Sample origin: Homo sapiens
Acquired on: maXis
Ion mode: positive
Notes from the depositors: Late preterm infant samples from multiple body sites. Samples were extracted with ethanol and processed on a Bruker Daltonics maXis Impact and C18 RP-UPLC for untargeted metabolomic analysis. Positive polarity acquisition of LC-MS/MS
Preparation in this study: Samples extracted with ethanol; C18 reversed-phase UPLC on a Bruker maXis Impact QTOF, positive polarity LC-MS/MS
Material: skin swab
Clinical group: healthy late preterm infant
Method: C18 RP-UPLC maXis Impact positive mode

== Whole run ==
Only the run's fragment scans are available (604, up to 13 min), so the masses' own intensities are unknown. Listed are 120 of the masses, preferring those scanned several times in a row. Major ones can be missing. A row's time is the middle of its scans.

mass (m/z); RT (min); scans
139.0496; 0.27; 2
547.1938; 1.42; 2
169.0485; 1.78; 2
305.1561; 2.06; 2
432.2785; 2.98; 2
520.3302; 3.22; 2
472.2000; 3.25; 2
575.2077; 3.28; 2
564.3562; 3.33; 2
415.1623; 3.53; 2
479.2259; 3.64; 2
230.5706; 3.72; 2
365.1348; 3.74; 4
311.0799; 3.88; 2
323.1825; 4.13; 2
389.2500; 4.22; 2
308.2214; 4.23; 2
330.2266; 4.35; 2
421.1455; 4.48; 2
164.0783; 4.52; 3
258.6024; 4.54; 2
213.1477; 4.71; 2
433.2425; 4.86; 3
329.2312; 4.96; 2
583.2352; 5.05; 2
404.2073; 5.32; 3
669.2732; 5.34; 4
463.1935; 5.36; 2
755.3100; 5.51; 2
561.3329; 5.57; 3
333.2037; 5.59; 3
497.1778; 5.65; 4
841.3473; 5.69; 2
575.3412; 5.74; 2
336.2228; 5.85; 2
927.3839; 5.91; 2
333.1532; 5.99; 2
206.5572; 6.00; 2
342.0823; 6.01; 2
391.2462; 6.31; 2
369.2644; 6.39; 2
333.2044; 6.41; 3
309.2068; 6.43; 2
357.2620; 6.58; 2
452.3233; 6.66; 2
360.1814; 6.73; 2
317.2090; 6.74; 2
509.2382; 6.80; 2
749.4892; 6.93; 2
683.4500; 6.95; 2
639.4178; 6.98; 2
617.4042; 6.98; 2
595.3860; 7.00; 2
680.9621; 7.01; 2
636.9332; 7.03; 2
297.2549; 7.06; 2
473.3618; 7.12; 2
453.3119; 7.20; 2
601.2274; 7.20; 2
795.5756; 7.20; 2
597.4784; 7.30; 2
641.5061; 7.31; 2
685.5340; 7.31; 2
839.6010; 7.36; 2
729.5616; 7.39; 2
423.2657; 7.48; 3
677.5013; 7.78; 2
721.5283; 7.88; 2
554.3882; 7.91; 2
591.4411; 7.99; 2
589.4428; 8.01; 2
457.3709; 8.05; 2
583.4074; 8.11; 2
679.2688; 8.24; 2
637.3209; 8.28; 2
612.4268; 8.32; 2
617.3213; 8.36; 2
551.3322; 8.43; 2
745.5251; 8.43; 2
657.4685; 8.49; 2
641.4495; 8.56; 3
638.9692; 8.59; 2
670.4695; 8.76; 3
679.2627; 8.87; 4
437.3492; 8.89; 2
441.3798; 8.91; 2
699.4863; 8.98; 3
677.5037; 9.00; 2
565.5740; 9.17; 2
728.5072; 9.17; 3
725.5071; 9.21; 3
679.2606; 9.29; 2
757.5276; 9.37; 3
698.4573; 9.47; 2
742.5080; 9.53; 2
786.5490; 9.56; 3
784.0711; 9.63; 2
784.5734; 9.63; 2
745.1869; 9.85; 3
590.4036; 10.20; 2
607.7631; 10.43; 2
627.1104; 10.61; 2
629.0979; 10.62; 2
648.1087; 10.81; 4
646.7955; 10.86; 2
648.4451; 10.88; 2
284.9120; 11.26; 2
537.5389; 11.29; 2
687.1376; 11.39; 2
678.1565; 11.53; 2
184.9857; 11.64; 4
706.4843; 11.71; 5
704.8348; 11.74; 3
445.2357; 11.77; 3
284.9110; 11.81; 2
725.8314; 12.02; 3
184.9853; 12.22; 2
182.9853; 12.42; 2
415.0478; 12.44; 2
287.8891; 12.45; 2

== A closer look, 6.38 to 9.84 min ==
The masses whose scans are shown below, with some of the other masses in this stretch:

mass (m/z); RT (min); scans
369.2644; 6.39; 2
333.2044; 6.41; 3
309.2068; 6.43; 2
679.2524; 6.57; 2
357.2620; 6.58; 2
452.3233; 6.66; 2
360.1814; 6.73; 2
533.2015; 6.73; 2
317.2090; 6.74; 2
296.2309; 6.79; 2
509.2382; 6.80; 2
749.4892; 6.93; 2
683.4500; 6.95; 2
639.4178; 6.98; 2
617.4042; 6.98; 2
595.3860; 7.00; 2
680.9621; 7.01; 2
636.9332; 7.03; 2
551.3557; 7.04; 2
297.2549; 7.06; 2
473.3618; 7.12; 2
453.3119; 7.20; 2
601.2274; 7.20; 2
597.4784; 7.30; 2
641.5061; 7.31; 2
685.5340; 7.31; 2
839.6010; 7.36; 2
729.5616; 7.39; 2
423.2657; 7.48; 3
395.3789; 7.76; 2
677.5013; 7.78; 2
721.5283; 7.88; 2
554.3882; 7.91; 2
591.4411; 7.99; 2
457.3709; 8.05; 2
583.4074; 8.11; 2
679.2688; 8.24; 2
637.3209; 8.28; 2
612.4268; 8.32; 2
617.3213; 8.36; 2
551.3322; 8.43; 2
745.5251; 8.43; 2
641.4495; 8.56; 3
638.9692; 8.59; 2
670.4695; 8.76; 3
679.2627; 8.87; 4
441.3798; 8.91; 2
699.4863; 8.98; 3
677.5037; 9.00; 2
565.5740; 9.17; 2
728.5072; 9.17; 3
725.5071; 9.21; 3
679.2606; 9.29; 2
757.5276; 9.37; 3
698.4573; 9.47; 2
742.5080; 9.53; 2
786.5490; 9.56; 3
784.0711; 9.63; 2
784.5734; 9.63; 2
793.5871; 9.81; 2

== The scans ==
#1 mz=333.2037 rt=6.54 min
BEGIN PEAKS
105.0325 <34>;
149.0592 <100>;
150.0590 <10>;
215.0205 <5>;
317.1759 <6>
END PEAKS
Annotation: Ion C18H30NaO4+, likely [M+Na]+ of C18H30O4; structure open. Another ion of the same compound would help confirm this.
Peak assignments:
  149.0592: C9H9O2+
  105.0325: C7H5O+

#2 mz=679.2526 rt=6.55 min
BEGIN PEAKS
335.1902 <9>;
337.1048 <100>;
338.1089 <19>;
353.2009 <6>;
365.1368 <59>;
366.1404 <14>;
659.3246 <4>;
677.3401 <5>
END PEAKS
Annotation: Tentative composition C38H40NaO10+. Another ion of the same compound would help confirm this.

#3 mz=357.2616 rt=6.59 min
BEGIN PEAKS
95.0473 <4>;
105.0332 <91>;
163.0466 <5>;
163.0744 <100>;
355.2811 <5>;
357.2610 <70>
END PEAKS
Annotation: Candidate ion formulas, none certain: C20H37O5+ 0.26.

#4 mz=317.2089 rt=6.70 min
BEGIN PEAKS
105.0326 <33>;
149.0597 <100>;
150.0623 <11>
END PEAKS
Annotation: Tentative composition C18H30NaO3+. Another ion of the same compound would help confirm this.
Peak assignments:
  149.0597: C9H9O2+
  105.0326: C7H5O+

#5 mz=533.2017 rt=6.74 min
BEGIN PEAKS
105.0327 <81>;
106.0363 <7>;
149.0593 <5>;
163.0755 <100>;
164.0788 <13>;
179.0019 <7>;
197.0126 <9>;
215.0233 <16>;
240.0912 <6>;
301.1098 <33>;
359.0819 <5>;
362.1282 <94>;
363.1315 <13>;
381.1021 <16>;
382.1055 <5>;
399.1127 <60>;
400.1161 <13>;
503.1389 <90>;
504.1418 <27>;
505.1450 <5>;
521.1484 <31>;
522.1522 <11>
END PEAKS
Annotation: Tentative composition C26H26FN8O4+. This spectrum alone may not be enough to confirm it.
Chance of each structure for C26H25FN8O4 [M+H]+:
  C#CCN(Cc1cc2c(=O)[nH]c(C)nc2cc1C)c1ccc(C(=O)NC(CCc2nn[nH]n2)C(=O)O)c(F)c1, p=0.50
  other, p=0.50
Peak assignments:
  240.0912: C14H11FN3+

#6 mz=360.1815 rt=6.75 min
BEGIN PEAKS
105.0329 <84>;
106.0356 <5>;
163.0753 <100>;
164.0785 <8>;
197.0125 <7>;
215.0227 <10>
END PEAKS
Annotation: [M+NH4]+ of C20H22O5; best candidate, uncertain: Di(propylene glycol) dibenzoate, CC(COCC(C)OC(=O)c1ccccc1)OC(=O)c1ccccc1. Likely class: Benzene and substituted derivatives.
Chance of each structure for C20H22O5 [M+NH4]+:
  Di(propylene glycol) dibenzoate, CC(COCC(C)OC(=O)c1ccccc1)OC(=O)c1ccccc1, p=0.62
  2-(2-benzoyloxypropoxy)propyl benzoate, CC(COC(=O)c1ccccc1)OCC(C)OC(=O)c1ccccc1, p=0.14
  2-(1-benzoyloxypropan-2-yloxy)propyl benzoate, CC(COC(=O)c1ccccc1)OC(C)COC(=O)c1ccccc1, p=0.06
  3-(3-benzoyloxypropoxy)propyl benzoate, O=C(OCCCOCCCOC(=O)c1ccccc1)c1ccccc1, p=0.04
  other, p=0.14
Peak assignments:
  163.0753: C10H11O2+
  105.0329: C7H5O+

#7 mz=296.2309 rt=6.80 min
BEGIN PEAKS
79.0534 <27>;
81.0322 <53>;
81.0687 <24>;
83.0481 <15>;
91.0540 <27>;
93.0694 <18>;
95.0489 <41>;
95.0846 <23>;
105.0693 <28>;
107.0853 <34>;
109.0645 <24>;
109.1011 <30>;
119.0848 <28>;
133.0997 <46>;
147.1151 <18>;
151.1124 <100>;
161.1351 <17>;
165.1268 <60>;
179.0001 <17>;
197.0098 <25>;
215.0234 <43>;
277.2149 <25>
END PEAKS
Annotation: A weak lead: FA 18:3;O, C18H30O3, [M+H]+. The selected precursor is its M+1 isotope peak.

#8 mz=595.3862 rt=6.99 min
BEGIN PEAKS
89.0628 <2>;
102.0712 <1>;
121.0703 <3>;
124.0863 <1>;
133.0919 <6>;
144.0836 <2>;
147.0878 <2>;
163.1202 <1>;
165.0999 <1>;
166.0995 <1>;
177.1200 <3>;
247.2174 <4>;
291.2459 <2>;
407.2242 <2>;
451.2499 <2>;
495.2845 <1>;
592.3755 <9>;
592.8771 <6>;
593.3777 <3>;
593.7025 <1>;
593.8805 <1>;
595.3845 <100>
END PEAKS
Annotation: Tentative composition C31H56NaO9+. A better scan would help confirm this.

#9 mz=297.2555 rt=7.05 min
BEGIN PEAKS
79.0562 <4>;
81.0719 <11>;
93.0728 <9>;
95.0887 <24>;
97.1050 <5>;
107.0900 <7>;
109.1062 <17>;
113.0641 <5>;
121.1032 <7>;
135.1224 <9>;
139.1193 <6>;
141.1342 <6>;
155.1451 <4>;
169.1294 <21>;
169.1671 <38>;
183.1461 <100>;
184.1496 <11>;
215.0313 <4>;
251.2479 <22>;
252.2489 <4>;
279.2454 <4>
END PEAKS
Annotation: Neutral losses: CH2O2 to 251.2479. Candidate ion formulas, none certain: C17H33N2O2+ 0.50. If right, neutral C17H32N2O2, [M+H]+. Assuming C17H33N2O2+: fragment formulas: 251.2479 C16H31N2+, 183.1461 C10H19N2O+, 169.1671 C10H21N2+.

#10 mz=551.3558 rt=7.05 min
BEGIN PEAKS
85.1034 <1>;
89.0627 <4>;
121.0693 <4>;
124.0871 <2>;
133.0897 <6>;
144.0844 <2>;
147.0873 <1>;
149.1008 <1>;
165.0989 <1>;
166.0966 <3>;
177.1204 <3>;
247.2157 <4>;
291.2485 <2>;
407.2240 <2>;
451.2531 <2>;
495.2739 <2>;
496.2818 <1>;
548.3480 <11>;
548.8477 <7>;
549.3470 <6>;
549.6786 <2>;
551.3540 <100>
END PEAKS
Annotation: Tentative composition C29H52NaO8+. Another ion of the same compound would help confirm this.

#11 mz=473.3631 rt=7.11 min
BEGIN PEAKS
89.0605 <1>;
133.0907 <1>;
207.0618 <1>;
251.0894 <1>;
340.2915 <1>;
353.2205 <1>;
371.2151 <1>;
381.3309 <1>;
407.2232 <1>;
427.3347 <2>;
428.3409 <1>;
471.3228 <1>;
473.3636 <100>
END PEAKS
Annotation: Tentative composition C30H49O4+.

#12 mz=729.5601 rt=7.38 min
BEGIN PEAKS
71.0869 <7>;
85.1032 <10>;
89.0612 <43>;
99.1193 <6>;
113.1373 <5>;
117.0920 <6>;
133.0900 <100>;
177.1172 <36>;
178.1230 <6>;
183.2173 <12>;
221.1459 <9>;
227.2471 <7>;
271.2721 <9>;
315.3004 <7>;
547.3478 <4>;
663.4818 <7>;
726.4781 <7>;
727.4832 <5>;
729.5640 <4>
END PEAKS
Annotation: Fragments with one fitting formula: 117.0920 C6H13O2+, 71.0869 C5H11+.

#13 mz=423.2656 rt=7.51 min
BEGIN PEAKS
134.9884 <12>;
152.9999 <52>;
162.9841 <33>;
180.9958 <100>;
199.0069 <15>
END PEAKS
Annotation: Candidate ion formulas, none certain: C23H39N2O3S+ 0.09.

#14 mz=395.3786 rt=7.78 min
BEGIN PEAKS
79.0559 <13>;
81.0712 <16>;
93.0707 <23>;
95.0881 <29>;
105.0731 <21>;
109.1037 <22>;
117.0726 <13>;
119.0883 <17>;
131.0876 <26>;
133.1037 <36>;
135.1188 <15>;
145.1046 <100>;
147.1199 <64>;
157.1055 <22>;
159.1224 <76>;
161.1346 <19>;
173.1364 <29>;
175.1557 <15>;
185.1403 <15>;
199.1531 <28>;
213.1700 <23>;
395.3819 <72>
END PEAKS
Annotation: Fragments with one fitting formula: 93.0707 C7H9+, 81.0712 C6H9+.

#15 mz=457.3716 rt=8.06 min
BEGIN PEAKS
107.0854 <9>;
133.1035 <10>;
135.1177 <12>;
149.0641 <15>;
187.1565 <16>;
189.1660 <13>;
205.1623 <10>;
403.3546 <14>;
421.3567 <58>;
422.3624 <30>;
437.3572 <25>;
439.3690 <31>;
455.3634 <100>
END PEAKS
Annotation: Fragments with one fitting formula: 135.1177 C10H15+, 107.0854 C8H11+.

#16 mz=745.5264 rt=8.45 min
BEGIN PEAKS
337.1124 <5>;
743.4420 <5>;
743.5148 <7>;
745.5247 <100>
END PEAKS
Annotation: Tentative composition C38H79KN2O7P+. Another ion of the same compound would help confirm this.

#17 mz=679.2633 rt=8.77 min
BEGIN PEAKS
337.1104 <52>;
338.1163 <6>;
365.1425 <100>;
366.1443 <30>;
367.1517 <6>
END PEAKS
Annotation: Candidate ion formulas, none certain: C33H43O15+ 0.16.

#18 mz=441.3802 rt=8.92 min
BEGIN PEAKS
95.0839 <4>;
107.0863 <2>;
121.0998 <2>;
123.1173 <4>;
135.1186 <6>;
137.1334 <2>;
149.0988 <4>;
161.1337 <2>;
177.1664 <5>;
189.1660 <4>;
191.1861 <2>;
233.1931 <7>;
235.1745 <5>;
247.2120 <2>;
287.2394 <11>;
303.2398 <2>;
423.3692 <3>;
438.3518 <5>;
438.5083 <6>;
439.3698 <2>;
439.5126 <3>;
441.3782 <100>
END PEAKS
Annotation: Neutral losses: H2O to 423.3692. Fragments with one fitting formula: 137.1334 C10H17+, 123.1173 C9H15+, 107.0863 C8H11+.

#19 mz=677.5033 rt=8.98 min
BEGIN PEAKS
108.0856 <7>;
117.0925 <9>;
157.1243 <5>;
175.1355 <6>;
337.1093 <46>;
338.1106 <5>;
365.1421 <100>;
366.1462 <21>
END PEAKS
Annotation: Tentative composition C37H70N2NaO7+. A better scan would help confirm this.
Chance of each structure for C37H70N2O7 [M+Na]+:
  CC(C)CCCCCCCCCCCC(=O)OC(CCCCCCCCCCCC(C)C)CC(=O)NCC(=O)NC(CO)C(=O)O, p=0.31
  other, p=0.69

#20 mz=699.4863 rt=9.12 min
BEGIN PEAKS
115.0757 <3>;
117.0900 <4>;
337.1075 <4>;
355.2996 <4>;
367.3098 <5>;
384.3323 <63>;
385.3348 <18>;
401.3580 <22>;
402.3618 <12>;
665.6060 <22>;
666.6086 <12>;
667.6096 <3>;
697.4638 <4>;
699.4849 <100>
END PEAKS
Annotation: A weak lead: PC 30:4, C38H68NO8P, [M+H]+. The selected precursor is its M+1 isotope peak.

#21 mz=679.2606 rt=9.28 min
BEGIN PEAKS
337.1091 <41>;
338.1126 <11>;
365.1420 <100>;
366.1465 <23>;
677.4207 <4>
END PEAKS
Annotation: Candidate ion formulas, none certain: C33H43O15+ 0.45.

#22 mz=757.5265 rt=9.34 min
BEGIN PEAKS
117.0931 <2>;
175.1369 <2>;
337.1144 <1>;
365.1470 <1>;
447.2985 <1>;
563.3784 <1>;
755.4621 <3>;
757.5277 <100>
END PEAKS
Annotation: Tentative composition C42H75N2NaO6P+. Another ion of the same compound would help confirm this.

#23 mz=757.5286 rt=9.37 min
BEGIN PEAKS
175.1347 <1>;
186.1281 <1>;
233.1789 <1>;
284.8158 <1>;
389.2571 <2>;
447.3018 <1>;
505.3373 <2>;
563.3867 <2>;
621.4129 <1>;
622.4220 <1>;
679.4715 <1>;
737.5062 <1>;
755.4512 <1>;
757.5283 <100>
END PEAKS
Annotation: Tentative composition C42H75N2NaO6P+. Another ion of the same compound would help confirm this.
Peak assignments:
  757.5283: C42H75N2NaO6P+ precursor
  679.4715: C36H69N2NaO6P+ (loss of C6H6)
  186.1281: C13H16N+

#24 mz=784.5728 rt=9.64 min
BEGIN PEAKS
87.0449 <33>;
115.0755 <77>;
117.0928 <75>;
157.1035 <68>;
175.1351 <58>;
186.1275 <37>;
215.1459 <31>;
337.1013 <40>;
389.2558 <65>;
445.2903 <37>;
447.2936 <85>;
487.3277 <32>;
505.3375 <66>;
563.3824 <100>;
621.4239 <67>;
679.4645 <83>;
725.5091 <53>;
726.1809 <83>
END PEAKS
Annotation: [M]+ of C44H83NO6PS; a weak lead is arachidonoyl monothiophosphatidylcholine, CCCCCC=CCC=CCC=CCC=CCCCC(=O)SC(COCCCCCCCCCCCCCCCC)COP(=O)(O)OCC[N+](C)(C)C or something close to it. A better scan would help confirm this.
Chance of each structure for C44H83NO6PS [M]+:
  arachidonoyl monothiophosphatidylcholine, CCCCCC=CCC=CCC=CCC=CCCCC(=O)SC(COCCCCCCCCCCCCCCCC)COP(=O)(O)OCC[N+](C)(C)C, p=0.33
  other, p=0.67
Peak assignments:
  447.2936: C27H43O3S+
  215.1459: C12H23OS+
  186.1275: C13H16N+
  157.1035: C9H17S+
  115.0755: C6H11O2+
  87.0449: C4H7O2+

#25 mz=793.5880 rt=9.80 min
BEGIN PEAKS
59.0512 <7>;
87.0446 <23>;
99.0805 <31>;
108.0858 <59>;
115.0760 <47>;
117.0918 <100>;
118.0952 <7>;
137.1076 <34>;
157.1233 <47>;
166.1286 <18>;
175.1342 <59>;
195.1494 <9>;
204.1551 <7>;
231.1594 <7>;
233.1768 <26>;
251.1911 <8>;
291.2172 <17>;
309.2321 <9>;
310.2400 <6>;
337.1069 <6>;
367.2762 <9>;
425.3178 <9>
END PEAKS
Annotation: Fragments with one fitting formula: 137.1076 C8H13N2+, 117.0918 C6H13O2+, 87.0446 C4H7O2+.

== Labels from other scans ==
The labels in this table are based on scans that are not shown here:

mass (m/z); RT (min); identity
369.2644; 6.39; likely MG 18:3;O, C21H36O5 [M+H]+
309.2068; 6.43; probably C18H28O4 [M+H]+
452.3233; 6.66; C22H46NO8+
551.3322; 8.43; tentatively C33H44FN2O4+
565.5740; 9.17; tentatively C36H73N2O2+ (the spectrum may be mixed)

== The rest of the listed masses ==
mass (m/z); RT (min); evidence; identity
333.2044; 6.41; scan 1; probably C18H30O4 [M+Na]+
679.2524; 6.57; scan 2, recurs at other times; tentatively C38H40NaO10+ (perhaps background, or a peak's tail)
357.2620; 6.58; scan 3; unlabelled
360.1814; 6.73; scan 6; tentatively Di(propylene glycol) dibenzoate, C20H22O5 [M+NH4]+, usually a lab contaminant
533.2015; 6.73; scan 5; tentatively C26H26FN8O4+
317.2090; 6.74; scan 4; tentatively C18H30NaO3+
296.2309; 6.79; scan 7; perhaps an isotope peak of C18H31O3+
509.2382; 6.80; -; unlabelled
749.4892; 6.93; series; probably an ethoxylated polymer, one of a series with steps of C2H4O
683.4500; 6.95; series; probably an ethoxylated polymer, one of a series with steps of C2H4O
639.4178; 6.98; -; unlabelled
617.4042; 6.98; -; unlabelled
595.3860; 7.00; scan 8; tentatively C31H56NaO9+
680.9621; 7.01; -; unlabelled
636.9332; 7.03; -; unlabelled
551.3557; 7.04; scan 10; tentatively C29H52NaO8+
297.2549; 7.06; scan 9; unlabelled
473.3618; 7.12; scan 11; tentatively C30H49O4+
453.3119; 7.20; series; probably an ethoxylated polymer, one of a series with steps of C2H4O
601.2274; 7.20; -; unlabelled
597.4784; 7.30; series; probably an ethoxylated polymer, one of a series with steps of C2H4O
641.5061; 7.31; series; probably an ethoxylated polymer, one of a series with steps of C2H4O
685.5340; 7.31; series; probably an ethoxylated polymer, one of a series with steps of C2H4O
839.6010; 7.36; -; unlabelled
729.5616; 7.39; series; probably an ethoxylated polymer, one of a series with steps of C2H4O
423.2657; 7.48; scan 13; unlabelled
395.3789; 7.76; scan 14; unlabelled
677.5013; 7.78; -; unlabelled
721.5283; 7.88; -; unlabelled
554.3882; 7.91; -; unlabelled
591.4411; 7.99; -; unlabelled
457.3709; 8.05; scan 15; unlabelled
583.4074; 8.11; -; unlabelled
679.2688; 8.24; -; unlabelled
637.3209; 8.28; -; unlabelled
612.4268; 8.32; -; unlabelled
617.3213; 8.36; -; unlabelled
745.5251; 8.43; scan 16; tentatively C38H79KN2O7P+
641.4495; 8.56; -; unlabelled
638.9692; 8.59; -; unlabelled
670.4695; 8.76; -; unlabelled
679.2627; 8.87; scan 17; unlabelled
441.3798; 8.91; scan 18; unlabelled
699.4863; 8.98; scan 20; perhaps an isotope peak of C38H69NO8P+
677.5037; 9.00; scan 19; tentatively C37H70N2NaO7+
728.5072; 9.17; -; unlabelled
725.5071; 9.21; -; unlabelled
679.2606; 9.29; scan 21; unlabelled
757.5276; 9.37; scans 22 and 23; tentatively C42H75N2NaO6P+
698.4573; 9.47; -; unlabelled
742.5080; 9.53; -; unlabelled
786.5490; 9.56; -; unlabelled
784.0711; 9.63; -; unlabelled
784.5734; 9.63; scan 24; tentatively arachidonoyl monothiophosphatidylcholine or an isomer, C44H83NO6PS [M]+
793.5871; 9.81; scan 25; unlabelled